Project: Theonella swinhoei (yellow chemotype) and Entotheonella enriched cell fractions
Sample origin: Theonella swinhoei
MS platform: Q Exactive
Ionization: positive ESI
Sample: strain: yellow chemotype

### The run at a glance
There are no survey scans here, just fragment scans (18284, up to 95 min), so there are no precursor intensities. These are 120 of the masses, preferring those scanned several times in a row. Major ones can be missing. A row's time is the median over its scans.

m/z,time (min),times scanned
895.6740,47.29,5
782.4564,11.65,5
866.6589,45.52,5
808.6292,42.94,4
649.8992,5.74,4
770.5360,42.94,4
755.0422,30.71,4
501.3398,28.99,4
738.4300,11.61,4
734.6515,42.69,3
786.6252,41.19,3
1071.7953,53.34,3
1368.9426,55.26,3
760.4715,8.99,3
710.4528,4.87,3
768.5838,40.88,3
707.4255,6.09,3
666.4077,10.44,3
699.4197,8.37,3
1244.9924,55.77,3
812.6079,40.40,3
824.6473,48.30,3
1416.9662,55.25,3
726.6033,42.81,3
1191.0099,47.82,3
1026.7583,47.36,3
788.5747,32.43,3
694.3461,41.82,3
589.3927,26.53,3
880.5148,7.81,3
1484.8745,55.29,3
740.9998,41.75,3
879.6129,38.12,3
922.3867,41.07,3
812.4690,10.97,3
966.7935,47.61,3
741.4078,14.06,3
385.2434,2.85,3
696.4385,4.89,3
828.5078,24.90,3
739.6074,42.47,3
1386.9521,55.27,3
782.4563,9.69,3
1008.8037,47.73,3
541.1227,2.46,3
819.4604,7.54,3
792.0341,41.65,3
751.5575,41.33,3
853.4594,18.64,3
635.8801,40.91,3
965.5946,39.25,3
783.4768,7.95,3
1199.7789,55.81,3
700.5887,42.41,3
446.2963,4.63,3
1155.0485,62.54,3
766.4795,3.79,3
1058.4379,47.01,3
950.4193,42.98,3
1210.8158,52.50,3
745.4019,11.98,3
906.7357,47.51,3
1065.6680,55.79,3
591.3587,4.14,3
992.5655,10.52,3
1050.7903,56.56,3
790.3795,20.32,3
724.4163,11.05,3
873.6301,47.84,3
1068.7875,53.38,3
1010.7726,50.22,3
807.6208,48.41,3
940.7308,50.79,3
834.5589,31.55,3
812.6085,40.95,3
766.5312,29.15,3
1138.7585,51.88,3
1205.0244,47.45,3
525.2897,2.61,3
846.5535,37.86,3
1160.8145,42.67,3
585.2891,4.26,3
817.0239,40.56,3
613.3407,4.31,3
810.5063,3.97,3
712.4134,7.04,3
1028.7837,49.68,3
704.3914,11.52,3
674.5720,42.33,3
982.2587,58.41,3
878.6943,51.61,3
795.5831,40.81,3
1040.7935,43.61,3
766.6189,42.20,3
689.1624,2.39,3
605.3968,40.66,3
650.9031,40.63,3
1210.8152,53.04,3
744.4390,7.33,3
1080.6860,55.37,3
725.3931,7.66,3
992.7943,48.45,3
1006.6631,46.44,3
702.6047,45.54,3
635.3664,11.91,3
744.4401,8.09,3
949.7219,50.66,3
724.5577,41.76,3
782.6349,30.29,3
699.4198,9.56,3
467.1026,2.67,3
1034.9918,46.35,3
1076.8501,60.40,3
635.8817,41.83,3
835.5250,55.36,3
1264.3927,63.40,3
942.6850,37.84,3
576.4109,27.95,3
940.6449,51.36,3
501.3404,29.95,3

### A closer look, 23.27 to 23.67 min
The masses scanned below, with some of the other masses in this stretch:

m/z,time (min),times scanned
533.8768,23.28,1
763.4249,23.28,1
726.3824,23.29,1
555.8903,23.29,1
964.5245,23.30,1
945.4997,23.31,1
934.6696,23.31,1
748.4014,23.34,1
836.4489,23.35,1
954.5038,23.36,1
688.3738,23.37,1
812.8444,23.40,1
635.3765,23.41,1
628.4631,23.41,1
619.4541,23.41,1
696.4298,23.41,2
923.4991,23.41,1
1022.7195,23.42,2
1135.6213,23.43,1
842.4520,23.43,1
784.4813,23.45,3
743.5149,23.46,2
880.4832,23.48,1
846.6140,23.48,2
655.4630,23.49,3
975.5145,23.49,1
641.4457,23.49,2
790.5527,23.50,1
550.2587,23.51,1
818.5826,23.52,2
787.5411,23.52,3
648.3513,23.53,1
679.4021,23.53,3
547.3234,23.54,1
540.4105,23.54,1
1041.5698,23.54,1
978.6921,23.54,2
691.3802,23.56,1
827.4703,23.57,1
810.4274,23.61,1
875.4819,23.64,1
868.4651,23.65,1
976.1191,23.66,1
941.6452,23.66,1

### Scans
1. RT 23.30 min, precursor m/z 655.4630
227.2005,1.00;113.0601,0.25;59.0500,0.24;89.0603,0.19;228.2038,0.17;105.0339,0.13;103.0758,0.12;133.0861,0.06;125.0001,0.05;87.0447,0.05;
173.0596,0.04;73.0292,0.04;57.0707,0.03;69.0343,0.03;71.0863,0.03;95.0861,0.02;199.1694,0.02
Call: Ion formula C33H67O12+; adduct and structure open. Another ion of the same compound would help confirm this.
Fragment ions:
59.0500 C3H7O+
87.0447 C4H7O2+
89.0603 C4H9O2+
103.0758 C5H11O2+
105.0339 C7H5O+
113.0601 C6H9O2+
227.2005 C14H27O2+

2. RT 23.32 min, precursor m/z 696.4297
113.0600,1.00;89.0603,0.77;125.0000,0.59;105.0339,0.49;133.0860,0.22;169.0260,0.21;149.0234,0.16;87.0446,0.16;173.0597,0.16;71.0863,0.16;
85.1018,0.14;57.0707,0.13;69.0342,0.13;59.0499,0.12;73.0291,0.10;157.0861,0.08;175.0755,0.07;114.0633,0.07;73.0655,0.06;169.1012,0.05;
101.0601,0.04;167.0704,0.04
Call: Low-mass fragments fit 89.0603 C4H9O2+, 87.0446 C4H7O2+, 85.1018 C6H13+, 73.0291 C3H5O2+, 71.0863 C5H11+, 59.0499 C3H7O+, 57.0707 C4H9+. No formula scored well. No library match.

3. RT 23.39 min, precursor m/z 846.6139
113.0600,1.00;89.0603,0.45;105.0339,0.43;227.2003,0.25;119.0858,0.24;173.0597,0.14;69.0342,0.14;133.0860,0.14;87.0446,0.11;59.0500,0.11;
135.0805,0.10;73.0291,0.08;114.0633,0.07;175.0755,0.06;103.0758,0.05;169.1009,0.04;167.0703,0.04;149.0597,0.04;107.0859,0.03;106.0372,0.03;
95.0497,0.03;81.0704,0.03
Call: Low-mass fragments fit 89.0603 C4H9O2+, 87.0446 C4H7O2+, 73.0291 C3H5O2+, 59.0500 C3H7O+. No formula scored well. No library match.

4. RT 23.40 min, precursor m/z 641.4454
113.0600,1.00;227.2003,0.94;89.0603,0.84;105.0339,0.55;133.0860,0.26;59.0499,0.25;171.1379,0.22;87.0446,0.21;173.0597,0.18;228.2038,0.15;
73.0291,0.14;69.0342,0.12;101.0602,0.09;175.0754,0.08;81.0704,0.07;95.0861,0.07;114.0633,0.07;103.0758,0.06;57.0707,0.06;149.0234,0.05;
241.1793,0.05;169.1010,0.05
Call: Best ion formula, uncertain: C32H65O12+.
Candidates for C32H64O12 [M+H]+, with the chance of each:
CCCCCCCCCCCC(=O)OCCOCCOCCOCCOCCOCCOCCOCCOCCOCCO: 21%
something else: 79%
Fragment ions:
57.0707 C4H9+
59.0499 C3H7O+
69.0342 C4H5O+
73.0291 C3H5O2+
81.0704 C6H9+
87.0446 C4H7O2+
89.0603 C4H9O2+
95.0861 C7H11+
101.0602 C5H9O2+
103.0758 C5H11O2+
105.0339 C7H5O+
113.0600 C6H9O2+
169.1010 C13H13+
171.1379 C10H19O2+
175.0754 C11H11O2+
227.2003 C14H27O2+
241.1793 C14H25O3+

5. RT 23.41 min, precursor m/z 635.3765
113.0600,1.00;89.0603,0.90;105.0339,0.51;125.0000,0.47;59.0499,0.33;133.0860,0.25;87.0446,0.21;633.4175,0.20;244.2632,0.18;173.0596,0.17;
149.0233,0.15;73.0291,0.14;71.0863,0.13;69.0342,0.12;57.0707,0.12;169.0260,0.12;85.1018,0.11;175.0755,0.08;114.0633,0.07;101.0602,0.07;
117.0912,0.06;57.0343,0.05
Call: C30H60KO11+; most likely C30H60O11 as [M+K]+. No structure assigned. Another ion of the same compound would help confirm this.
Fragment ions:
57.0343 C3H5O+
57.0707 C4H9+
59.0499 C3H7O+
69.0342 C4H5O+
71.0863 C5H11+
73.0291 C3H5O2+
85.1018 C6H13+
87.0446 C4H7O2+
89.0603 C4H9O2+
101.0602 C5H9O2+
105.0339 C7H5O+
113.0600 C6H9O2+
117.0912 C6H13O2+
125.0000 C4H6KO2+
169.0260 C6H10KO3+
175.0755 C11H11O2+

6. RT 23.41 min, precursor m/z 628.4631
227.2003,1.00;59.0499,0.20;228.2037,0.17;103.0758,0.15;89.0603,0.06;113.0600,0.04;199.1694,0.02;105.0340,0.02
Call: C31H66NO11+; most likely C31H62O11 as [M+NH4]+. No structure assigned.
Candidates for C31H62O11 [M+NH4]+, with the chance of each:
CCCCCCCCCCCC(=O)OCCOCCOCCOCCOCCOCCOCCOCCOCCOC: 59%
something else: 41%
Fragment ions:
59.0499 C3H7O+
89.0603 C4H9O2+
103.0758 C5H11O2+
227.2003 C14H27O2+

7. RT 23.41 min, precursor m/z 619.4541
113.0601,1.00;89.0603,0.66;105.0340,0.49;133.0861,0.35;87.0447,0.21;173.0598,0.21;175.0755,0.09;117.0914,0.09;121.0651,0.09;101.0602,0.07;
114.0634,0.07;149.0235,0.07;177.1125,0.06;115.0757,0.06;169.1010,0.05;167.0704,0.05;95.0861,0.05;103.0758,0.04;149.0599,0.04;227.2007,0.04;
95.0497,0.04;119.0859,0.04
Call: Low-mass fragments fit 89.0603 C4H9O2+, 87.0447 C4H7O2+. No formula scored well. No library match.

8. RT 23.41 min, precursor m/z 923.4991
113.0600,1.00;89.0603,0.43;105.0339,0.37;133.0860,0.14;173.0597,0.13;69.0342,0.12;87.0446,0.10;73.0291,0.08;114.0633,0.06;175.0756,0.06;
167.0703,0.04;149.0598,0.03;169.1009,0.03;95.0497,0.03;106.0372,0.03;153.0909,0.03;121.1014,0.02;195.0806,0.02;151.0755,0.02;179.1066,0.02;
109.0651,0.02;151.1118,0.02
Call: Low-mass fragments fit 89.0603 C4H9O2+, 87.0446 C4H7O2+, 73.0291 C3H5O2+. No formula scored well. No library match.

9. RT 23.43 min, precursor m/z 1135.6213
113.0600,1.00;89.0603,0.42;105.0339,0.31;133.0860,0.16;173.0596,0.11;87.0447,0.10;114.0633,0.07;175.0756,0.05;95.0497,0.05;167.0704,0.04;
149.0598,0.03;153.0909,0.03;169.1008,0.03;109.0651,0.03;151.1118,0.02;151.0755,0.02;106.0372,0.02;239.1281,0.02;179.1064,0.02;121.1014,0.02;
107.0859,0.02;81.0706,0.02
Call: Low-mass fragments fit 89.0603 C4H9O2+, 87.0447 C4H7O2+. No formula scored well. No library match.

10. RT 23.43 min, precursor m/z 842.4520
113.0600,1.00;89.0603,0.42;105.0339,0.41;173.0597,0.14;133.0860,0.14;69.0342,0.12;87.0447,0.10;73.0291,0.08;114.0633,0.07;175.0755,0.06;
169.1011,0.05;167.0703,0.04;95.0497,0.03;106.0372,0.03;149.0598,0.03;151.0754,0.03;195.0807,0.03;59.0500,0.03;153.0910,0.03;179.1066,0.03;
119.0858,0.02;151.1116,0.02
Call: C42H68NO16+; most likely C42H64O16 as [M+NH4]+. No structure assigned.
Fragment ions:
69.0342 C4H5O+
73.0291 C3H5O2+
87.0447 C4H7O2+
89.0603 C4H9O2+
105.0339 C7H5O+
113.0600 C6H9O2+
169.1011 C13H13+
175.0755 C11H11O2+

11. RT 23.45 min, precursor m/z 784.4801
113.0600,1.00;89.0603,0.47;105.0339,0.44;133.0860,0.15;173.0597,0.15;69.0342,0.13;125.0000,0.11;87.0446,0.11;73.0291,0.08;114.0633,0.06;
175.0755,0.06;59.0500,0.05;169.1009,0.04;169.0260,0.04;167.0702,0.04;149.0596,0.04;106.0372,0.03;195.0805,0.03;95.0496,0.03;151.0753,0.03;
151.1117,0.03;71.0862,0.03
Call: Low-mass fragments fit 89.0603 C4H9O2+, 87.0446 C4H7O2+, 73.0291 C3H5O2+, 59.0500 C3H7O+. No formula scored well. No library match.

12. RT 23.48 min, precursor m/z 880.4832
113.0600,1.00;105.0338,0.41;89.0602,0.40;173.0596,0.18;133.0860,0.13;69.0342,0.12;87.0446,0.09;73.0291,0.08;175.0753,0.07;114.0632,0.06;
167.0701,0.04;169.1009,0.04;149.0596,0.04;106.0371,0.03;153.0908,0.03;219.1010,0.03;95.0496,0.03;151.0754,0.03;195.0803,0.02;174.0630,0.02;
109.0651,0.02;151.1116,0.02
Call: Low-mass fragments fit 89.0602 C4H9O2+, 87.0446 C4H7O2+, 73.0291 C3H5O2+. No formula scored well. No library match.

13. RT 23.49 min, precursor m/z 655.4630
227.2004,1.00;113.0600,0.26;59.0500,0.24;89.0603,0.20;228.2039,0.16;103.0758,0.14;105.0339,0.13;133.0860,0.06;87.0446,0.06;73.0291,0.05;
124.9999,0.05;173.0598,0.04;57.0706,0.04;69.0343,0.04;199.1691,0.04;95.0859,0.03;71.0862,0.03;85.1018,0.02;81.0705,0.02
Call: Ion formula C33H67O12+; adduct and structure open. Another ion of the same compound would help confirm this.
Fragment ions:
57.0706 C4H9+
59.0500 C3H7O+
73.0291 C3H5O2+
87.0446 C4H7O2+
89.0603 C4H9O2+
103.0758 C5H11O2+
105.0339 C7H5O+
113.0600 C6H9O2+
227.2004 C14H27O2+

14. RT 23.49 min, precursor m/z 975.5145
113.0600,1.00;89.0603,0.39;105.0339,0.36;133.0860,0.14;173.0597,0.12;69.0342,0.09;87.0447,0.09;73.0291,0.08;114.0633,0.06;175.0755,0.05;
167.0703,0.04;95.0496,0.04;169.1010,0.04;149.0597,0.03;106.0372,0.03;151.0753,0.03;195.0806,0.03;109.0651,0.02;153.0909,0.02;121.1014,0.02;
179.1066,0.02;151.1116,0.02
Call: Low-mass fragments fit 89.0603 C4H9O2+, 87.0447 C4H7O2+, 73.0291 C3H5O2+. No formula scored well. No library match.

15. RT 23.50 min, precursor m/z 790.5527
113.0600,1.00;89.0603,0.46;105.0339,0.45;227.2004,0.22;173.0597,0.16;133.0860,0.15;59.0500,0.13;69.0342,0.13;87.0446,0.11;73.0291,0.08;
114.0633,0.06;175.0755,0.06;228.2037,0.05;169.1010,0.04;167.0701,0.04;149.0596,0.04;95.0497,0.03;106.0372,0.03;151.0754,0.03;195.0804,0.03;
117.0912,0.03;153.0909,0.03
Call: Best ion formula, uncertain: C38H80NO15+.
Candidates for C38H76O15 [M+NH4]+, with the chance of each:
CCCCCCCCCCCC(=O)OCCOCCOCCOCCOCCOCCOCCOCCOCCOCCOCCOCCOCCO: 49%
something else: 51%
Fragment ions:
59.0500 C3H7O+
69.0342 C4H5O+
73.0291 C3H5O2+
87.0446 C4H7O2+
89.0603 C4H9O2+
105.0339 C7H5O+
113.0600 C6H9O2+
167.0701 C9H11O3+
169.1010 C13H13+
175.0755 C11H11O2+
227.2004 C14H27O2+

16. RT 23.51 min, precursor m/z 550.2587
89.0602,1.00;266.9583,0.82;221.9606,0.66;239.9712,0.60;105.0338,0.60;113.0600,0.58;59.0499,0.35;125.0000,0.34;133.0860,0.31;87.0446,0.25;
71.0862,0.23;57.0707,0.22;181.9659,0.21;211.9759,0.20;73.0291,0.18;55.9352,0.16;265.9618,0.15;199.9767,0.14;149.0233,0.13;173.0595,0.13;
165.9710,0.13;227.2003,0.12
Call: Low-mass fragments fit 89.0602 C4H9O2+, 87.0446 C4H7O2+, 73.0291 C3H5O2+, 71.0862 C5H11+, 59.0499 C3H7O+, 57.0707 C4H9+. No formula scored well. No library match.

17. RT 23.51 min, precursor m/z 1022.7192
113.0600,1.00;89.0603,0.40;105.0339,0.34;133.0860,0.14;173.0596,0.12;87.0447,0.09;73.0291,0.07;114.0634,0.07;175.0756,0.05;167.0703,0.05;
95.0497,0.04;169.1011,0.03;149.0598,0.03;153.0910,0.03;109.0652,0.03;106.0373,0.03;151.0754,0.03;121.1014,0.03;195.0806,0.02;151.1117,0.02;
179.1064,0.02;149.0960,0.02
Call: Low-mass fragments fit 89.0603 C4H9O2+, 87.0447 C4H7O2+, 73.0291 C3H5O2+. No formula scored well. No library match.

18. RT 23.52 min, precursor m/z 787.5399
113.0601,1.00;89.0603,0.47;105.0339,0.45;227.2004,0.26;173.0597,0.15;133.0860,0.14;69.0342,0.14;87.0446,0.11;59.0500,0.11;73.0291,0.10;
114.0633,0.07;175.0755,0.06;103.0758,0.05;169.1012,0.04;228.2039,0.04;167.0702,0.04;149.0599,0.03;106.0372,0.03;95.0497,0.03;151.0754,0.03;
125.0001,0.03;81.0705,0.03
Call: Best ion formula, uncertain: C39H79O15+. Another ion of the same compound would help confirm this.
Fragment ions:
59.0500 C3H7O+
69.0342 C4H5O+
73.0291 C3H5O2+
87.0446 C4H7O2+
89.0603 C4H9O2+
103.0758 C5H11O2+
105.0339 C7H5O+
113.0601 C6H9O2+
169.1012 C13H13+
175.0755 C11H11O2+
227.2004 C14H27O2+

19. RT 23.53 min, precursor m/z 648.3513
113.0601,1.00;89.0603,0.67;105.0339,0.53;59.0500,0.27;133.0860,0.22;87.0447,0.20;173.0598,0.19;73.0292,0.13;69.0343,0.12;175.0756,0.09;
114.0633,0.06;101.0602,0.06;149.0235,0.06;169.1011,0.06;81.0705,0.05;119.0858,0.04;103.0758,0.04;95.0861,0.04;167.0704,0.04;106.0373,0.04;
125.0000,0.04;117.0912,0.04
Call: Low-mass fragments fit 89.0603 C4H9O2+, 87.0447 C4H7O2+, 81.0705 C6H9+, 73.0292 C3H5O2+, 59.0500 C3H7O+. Formula candidates: C38H50NO8+, score 0.15. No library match.

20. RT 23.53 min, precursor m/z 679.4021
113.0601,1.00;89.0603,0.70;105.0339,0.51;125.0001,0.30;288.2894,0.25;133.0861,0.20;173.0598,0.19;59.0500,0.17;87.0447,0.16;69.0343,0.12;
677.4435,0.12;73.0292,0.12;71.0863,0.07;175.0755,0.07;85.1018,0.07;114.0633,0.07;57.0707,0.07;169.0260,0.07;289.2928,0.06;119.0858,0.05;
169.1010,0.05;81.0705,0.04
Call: Low-mass fragments fit 89.0603 C4H9O2+, 87.0447 C4H7O2+, 85.1018 C6H13+, 73.0292 C3H5O2+, 71.0863 C5H11+, 59.0500 C3H7O+, 57.0707 C4H9+. No formula scored well. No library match.

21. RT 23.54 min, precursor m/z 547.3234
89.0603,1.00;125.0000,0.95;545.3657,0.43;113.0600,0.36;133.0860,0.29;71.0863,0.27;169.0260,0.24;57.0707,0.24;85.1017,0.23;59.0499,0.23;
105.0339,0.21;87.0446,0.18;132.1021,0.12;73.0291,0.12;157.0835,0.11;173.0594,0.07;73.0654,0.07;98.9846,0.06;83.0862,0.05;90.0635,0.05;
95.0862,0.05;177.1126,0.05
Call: Low-mass fragments fit 89.0603 C4H9O2+, 87.0446 C4H7O2+, 85.1017 C6H13+, 83.0862 C6H11+, 73.0291 C3H5O2+, 71.0863 C5H11+, 59.0499 C3H7O+, 57.0707 C4H9+. No formula scored well. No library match.

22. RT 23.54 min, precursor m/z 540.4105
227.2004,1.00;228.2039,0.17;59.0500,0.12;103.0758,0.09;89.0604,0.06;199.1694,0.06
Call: C27H58NO9+; most likely C27H54O9 as [M+NH4]+. No structure assigned. Likely class: Fatty Acyls.
Candidates for C27H54O9 [M+NH4]+, with the chance of each:
CCCCCCCCCCCC(=O)OCCOCCOCCOCCOCCOCCOCCOC: 54%
something else: 46%
Fragment ions:
59.0500 C3H7O+
89.0604 C4H9O2+
103.0758 C5H11O2+
199.1694 C12H23O2+
227.2004 C14H27O2+

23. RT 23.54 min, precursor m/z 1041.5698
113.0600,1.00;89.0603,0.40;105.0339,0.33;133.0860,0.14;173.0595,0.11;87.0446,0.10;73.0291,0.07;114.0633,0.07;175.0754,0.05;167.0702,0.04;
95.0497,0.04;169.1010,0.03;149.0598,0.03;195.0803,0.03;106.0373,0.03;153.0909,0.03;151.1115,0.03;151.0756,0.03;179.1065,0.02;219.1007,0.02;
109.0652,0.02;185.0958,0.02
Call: Low-mass fragments fit 89.0603 C4H9O2+, 87.0446 C4H7O2+, 73.0291 C3H5O2+. No formula scored well. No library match.

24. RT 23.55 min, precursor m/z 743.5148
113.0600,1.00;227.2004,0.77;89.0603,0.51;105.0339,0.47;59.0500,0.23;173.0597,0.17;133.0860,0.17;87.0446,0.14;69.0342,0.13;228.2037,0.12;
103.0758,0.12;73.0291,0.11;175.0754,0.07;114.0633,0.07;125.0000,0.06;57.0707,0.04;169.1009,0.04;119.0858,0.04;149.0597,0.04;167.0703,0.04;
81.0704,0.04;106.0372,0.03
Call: Best ion formula, uncertain: C37H75O14+.
Candidates for C37H74O14 [M+H]+, with the chance of each:
CCCCCCCCCCCC(=O)OCCOCCOCCOCCOCCOCCOCCOCCOCCOCCOCCOCCOC: 39%
something else: 61%
Fragment ions:
57.0707 C4H9+
59.0500 C3H7O+
69.0342 C4H5O+
73.0291 C3H5O2+
87.0446 C4H7O2+
89.0603 C4H9O2+
103.0758 C5H11O2+
105.0339 C7H5O+
113.0600 C6H9O2+
169.1009 C13H13+
175.0754 C11H11O2+
227.2004 C14H27O2+

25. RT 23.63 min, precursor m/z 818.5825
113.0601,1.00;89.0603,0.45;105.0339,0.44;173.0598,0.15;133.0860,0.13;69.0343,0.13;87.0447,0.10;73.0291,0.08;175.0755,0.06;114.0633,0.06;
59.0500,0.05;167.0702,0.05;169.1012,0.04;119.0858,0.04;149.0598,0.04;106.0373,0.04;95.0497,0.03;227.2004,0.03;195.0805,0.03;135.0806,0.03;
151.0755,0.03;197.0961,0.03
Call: Low-mass fragments fit 89.0603 C4H9O2+, 87.0447 C4H7O2+, 73.0291 C3H5O2+. No formula scored well. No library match.

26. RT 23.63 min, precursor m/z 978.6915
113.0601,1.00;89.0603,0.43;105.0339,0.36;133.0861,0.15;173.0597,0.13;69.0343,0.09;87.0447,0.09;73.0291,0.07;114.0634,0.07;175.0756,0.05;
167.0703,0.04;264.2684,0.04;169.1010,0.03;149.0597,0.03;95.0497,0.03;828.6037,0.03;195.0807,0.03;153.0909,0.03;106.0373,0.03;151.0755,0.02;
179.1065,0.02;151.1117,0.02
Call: Low-mass fragments fit 89.0603 C4H9O2+, 87.0447 C4H7O2+, 73.0291 C3H5O2+. No formula scored well. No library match.

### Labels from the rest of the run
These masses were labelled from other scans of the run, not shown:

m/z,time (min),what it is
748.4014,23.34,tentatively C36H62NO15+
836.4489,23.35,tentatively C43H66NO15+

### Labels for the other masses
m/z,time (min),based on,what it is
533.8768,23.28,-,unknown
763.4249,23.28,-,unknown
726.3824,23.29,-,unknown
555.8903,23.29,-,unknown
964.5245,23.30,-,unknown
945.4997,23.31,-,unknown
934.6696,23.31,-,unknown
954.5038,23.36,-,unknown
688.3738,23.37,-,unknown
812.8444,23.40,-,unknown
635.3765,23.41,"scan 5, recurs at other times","probably C30H60O11 [M+K]+ (perhaps background, or a peak's tail)"
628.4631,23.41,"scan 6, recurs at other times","probably C31H62O11 [M+NH4]+ (perhaps background, or a peak's tail)"
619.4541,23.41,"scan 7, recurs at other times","unknown (perhaps background, or a peak's tail)"
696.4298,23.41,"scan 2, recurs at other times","unknown (perhaps background, or a peak's tail)"
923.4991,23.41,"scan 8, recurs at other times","unknown (perhaps background, or a peak's tail)"
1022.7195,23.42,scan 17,unknown
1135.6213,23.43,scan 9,unknown
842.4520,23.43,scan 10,probably C42H64O16 [M+NH4]+
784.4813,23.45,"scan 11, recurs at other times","unknown (perhaps background, or a peak's tail)"
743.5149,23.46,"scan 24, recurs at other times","tentatively C37H75O14+ (perhaps background, or a peak's tail)"
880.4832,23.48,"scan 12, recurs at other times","unknown (perhaps background, or a peak's tail)"
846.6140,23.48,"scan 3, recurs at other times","unknown (perhaps background, or a peak's tail)"
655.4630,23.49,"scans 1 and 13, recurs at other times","probably C33H67O12+ (perhaps background, or a peak's tail)"
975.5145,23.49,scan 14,unknown
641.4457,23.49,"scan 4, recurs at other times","tentatively C32H65O12+ (perhaps background, or a peak's tail)"
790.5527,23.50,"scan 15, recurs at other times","tentatively C38H80NO15+ (perhaps background, or a peak's tail)"
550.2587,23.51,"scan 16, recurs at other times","unknown (perhaps background, or a peak's tail)"
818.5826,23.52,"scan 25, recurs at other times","unknown (perhaps background, or a peak's tail)"
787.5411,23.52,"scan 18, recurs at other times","tentatively C39H79O15+ (perhaps background, or a peak's tail)"
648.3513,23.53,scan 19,unknown
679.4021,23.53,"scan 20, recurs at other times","unknown (perhaps background, or a peak's tail)"
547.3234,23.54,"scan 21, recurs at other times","unknown (perhaps background, or a peak's tail)"
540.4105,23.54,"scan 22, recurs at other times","probably C27H54O9 [M+NH4]+ (perhaps background, or a peak's tail)"
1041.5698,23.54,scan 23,unknown
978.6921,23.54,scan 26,unknown
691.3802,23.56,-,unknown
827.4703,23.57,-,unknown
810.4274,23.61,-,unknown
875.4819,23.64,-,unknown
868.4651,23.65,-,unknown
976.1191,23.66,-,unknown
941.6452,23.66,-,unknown